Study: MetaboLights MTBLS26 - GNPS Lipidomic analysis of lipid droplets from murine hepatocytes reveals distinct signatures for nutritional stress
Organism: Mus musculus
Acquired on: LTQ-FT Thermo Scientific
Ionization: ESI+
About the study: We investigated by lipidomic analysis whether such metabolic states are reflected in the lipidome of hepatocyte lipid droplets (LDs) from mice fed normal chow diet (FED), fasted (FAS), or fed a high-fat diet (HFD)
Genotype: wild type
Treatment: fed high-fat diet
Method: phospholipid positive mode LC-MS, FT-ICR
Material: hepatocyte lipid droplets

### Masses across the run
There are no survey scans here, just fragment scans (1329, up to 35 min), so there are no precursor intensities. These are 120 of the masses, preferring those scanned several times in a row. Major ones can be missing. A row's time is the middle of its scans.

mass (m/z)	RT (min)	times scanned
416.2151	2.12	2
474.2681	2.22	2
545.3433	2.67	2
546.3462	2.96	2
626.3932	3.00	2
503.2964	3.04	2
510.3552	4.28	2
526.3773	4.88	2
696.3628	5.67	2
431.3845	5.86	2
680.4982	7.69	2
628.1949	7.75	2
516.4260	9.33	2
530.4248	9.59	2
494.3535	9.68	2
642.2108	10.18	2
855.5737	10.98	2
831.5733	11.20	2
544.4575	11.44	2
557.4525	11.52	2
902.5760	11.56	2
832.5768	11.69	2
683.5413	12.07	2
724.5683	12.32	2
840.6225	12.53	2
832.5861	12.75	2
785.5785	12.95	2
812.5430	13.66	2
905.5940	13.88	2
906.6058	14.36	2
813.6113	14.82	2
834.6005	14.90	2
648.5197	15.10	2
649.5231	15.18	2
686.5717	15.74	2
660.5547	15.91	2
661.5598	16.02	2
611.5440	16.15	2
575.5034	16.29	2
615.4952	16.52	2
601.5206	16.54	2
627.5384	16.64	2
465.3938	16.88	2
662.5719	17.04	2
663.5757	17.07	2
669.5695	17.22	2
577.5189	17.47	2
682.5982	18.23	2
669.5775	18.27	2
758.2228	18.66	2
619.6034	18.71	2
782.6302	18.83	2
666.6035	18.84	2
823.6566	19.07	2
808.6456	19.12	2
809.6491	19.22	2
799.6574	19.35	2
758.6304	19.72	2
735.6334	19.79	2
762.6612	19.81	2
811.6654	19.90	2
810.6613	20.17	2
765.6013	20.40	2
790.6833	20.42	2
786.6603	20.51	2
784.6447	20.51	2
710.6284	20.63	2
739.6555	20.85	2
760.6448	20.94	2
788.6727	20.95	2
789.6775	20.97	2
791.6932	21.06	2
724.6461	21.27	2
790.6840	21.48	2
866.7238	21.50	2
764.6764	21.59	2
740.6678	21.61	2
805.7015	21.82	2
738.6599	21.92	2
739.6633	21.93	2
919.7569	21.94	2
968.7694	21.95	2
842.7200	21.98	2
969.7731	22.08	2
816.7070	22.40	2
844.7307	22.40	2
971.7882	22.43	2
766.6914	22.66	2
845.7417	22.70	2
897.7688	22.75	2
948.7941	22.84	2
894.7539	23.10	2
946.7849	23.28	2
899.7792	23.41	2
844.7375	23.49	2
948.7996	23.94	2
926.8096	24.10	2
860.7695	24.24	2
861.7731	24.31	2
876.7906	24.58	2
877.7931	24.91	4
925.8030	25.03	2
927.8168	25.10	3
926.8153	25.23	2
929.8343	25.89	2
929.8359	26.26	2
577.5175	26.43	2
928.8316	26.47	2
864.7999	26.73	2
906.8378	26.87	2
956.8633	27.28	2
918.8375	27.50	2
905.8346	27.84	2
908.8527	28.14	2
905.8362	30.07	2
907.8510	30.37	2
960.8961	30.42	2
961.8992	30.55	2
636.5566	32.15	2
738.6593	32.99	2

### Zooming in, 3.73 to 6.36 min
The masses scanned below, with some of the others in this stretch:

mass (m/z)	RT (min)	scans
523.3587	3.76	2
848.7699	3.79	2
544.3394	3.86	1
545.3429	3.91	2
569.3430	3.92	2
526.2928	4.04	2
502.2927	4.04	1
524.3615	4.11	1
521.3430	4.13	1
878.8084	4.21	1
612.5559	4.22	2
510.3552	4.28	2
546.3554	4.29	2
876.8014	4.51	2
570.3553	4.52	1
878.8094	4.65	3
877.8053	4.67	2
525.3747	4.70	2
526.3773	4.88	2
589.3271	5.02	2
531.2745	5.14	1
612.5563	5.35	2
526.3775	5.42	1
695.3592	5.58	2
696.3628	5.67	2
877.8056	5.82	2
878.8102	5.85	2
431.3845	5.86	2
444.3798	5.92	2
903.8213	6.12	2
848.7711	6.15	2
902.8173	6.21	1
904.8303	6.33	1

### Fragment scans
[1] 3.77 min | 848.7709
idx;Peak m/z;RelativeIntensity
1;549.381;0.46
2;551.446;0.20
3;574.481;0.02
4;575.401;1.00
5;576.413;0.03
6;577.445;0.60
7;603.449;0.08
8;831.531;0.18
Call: Tentative composition C53H102NO6+. Much of the strong signal is not assigned to this ion.

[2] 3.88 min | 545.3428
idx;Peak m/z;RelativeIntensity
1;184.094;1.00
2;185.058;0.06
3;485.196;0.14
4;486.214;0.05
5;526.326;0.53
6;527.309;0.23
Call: Tentative composition C28H51NO7P+. What was isolated is the M+1 isotope of that ion.

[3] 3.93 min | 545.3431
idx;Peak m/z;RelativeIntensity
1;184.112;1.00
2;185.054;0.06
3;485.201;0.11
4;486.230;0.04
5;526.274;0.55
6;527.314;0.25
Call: Tentative composition C28H51NO7P+. What was isolated is the M+1 isotope of that ion.

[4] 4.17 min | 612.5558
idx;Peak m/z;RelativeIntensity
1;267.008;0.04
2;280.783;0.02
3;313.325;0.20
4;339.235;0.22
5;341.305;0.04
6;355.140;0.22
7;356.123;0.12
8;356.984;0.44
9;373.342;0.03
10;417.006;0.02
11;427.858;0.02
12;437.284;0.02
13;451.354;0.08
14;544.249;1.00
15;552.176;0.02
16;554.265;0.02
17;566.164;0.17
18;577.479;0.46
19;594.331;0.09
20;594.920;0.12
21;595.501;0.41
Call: Tentative composition C37H74NO5+. Much of the strong signal is not assigned to this ion.

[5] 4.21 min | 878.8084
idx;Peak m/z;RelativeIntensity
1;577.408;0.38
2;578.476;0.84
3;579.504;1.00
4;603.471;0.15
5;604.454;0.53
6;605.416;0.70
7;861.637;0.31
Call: Tentative composition C55H106NO6+. What was isolated is the M+2 isotope of that ion.

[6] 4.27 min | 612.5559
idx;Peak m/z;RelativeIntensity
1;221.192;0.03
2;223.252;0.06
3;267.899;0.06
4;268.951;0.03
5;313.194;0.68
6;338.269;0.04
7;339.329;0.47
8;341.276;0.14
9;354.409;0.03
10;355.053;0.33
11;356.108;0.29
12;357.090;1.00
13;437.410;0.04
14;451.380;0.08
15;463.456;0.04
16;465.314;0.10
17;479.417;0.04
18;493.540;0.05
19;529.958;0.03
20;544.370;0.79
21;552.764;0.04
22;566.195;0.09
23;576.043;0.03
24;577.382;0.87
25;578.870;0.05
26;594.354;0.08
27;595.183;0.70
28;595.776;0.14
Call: Tentative composition C37H74NO5+. This scan alone may not settle the call. Much of the strong signal is not assigned to this ion.

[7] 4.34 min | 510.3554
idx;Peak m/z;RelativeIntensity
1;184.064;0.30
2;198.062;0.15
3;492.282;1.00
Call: Tentative composition C25H53NO7P+. Much of the strong signal is not assigned to this ion.

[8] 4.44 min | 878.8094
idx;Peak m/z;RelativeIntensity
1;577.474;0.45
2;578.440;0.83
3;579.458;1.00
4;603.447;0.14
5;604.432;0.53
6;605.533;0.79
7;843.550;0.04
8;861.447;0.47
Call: Tentative composition C55H106NO6+. What was isolated is the M+2 isotope of that ion.

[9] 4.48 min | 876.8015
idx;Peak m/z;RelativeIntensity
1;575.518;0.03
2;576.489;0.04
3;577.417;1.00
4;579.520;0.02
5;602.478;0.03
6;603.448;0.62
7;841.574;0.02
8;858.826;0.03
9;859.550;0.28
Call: Tentative composition C55H106NO6+. This scan alone may not settle the call. Much of the strong signal is not assigned to this ion.

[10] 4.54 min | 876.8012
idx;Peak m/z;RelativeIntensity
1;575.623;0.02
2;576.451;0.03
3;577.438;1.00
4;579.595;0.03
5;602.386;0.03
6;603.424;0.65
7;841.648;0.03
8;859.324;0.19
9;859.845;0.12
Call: Tentative composition C55H106NO6+. This scan alone may not settle the call. Much of the strong signal is not assigned to this ion.

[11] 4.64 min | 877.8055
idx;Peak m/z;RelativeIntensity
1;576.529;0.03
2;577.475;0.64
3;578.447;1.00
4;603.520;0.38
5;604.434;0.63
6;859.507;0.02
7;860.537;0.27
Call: Tentative composition C55H106NO6+. What was isolated is the M+1 isotope of that ion.

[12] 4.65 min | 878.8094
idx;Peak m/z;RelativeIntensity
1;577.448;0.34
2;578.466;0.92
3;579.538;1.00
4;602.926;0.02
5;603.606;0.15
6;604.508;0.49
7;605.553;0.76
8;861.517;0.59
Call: C55H108NO6+; most likely C55H104O6 as [M+NH4]+. No structure assigned. Much of the strong signal is not assigned to this ion.

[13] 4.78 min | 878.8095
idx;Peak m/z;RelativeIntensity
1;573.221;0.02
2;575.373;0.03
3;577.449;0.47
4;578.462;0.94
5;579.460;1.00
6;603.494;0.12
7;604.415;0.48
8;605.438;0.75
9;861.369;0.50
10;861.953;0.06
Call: Tentative composition C55H108NO6+. This scan alone may not settle the call. Much of the strong signal is not assigned to this ion.

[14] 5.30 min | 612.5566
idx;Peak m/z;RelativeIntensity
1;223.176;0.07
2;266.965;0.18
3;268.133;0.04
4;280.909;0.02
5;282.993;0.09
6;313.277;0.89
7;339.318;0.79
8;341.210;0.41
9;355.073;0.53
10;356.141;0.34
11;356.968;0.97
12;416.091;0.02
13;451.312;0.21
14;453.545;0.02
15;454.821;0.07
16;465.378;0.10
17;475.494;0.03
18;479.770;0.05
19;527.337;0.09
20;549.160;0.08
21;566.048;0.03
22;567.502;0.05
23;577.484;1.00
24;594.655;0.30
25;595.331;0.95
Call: Tentative composition C37H74NO5+. Much of the strong signal is not assigned to this ion.

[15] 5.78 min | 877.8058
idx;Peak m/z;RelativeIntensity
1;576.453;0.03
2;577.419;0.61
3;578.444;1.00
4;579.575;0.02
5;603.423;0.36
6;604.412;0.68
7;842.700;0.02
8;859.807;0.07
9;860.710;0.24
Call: Tentative composition C55H106NO6+. What was isolated is the M+1 isotope of that ion.

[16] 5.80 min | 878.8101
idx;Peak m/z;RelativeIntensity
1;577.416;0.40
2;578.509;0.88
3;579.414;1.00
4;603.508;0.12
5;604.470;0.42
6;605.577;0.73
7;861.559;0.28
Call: Tentative composition C55H106NO6+. What was isolated is the M+2 isotope of that ion.

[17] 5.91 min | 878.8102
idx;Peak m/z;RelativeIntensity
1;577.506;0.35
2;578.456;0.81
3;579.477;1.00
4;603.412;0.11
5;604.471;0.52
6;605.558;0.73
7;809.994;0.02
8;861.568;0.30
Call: Tentative composition C55H106NO6+. What was isolated is the M+2 isotope of that ion.

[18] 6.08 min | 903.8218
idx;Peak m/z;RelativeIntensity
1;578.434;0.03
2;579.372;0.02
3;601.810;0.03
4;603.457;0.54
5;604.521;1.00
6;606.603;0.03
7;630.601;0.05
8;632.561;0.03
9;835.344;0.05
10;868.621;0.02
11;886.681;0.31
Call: Tentative composition C57H108NO6+. What was isolated is the M+1 isotope of that ion.

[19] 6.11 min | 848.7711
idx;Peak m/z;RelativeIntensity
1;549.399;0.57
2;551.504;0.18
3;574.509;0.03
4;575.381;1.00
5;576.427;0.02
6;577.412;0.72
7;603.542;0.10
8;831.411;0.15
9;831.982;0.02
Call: Tentative composition C53H102NO6+. Much of the strong signal is not assigned to this ion.

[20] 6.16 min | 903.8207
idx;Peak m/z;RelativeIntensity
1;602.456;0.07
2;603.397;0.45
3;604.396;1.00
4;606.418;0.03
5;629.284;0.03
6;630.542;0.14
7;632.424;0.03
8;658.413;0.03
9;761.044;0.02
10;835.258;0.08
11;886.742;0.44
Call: Tentative composition C57H108NO6+. What was isolated is the M+1 isotope of that ion.

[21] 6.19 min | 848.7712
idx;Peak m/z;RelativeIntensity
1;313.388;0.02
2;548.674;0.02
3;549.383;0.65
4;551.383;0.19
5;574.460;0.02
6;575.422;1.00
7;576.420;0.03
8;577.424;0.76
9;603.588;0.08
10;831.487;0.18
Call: Tentative composition C53H102NO6+. This scan alone may not settle the call. Much of the strong signal is not assigned to this ion.

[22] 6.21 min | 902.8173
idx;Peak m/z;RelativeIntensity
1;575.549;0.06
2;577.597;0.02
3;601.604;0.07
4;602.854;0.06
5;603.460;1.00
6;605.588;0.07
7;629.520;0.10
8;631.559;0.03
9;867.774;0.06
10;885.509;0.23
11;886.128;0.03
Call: Tentative composition C57H108NO6+. Much of the strong signal is not assigned to this ion.

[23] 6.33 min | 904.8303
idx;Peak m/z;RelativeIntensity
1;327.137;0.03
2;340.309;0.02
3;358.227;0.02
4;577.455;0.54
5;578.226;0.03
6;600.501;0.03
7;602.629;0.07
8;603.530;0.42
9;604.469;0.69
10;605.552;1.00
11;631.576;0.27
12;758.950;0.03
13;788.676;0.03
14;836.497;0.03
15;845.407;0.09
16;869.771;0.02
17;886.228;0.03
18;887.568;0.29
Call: Ion formula C57H110NO6+; adduct and structure open. Class: Glycerolipids.
Peak formulas, by exact mass:
- 605.552 C39H73O4+
- 603.530 C39H71O4+
- 602.629 C41H80NO+

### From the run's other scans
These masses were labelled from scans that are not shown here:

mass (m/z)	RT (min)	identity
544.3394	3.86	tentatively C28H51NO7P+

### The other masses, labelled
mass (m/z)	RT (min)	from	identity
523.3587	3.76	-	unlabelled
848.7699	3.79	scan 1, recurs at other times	tentatively C53H102NO6+ (the spectrum may be mixed) (perhaps background, or a peak's tail)
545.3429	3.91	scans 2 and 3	perhaps an isotope peak of C28H51NO7P+
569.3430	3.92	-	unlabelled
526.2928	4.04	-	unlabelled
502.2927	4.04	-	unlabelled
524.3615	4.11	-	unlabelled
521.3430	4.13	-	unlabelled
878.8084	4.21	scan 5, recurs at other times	perhaps an isotope peak of C55H106NO6+ (perhaps background, or a peak's tail)
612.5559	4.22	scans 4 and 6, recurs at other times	tentatively C37H74NO5+ (the spectrum may be mixed) (perhaps background, or a peak's tail)
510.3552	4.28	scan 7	tentatively C25H53NO7P+ (the spectrum may be mixed)
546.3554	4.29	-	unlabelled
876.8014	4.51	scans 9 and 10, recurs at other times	tentatively C55H106NO6+ (the spectrum may be mixed) (perhaps background, or a peak's tail)
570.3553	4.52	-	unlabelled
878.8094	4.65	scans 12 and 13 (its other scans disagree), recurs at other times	probably C55H104O6 [M+NH4]+ (the spectrum may be mixed) (perhaps background, or a peak's tail)
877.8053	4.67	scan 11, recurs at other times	perhaps an isotope peak of C55H106NO6+ (perhaps background, or a peak's tail)
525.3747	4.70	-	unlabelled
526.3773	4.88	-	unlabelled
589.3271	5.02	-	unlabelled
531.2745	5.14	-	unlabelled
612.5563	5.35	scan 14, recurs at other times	tentatively C37H74NO5+ (the spectrum may be mixed) (perhaps background, or a peak's tail)
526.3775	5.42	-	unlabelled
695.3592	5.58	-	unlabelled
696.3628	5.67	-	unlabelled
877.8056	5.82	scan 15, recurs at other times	perhaps an isotope peak of C55H106NO6+ (perhaps background, or a peak's tail)
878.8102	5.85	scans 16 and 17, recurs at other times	perhaps an isotope peak of C55H106NO6+ (perhaps background, or a peak's tail)
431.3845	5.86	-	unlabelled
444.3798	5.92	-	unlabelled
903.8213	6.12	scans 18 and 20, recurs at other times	perhaps an isotope peak of C57H108NO6+ (perhaps background, or a peak's tail)
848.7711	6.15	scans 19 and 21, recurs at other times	tentatively C53H102NO6+ (the spectrum may be mixed) (perhaps background, or a peak's tail)
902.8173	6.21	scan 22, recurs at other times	tentatively C57H108NO6+ (the spectrum may be mixed) (perhaps background, or a peak's tail)
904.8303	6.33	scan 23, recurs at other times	C57H110NO6+ (perhaps background, or a peak's tail)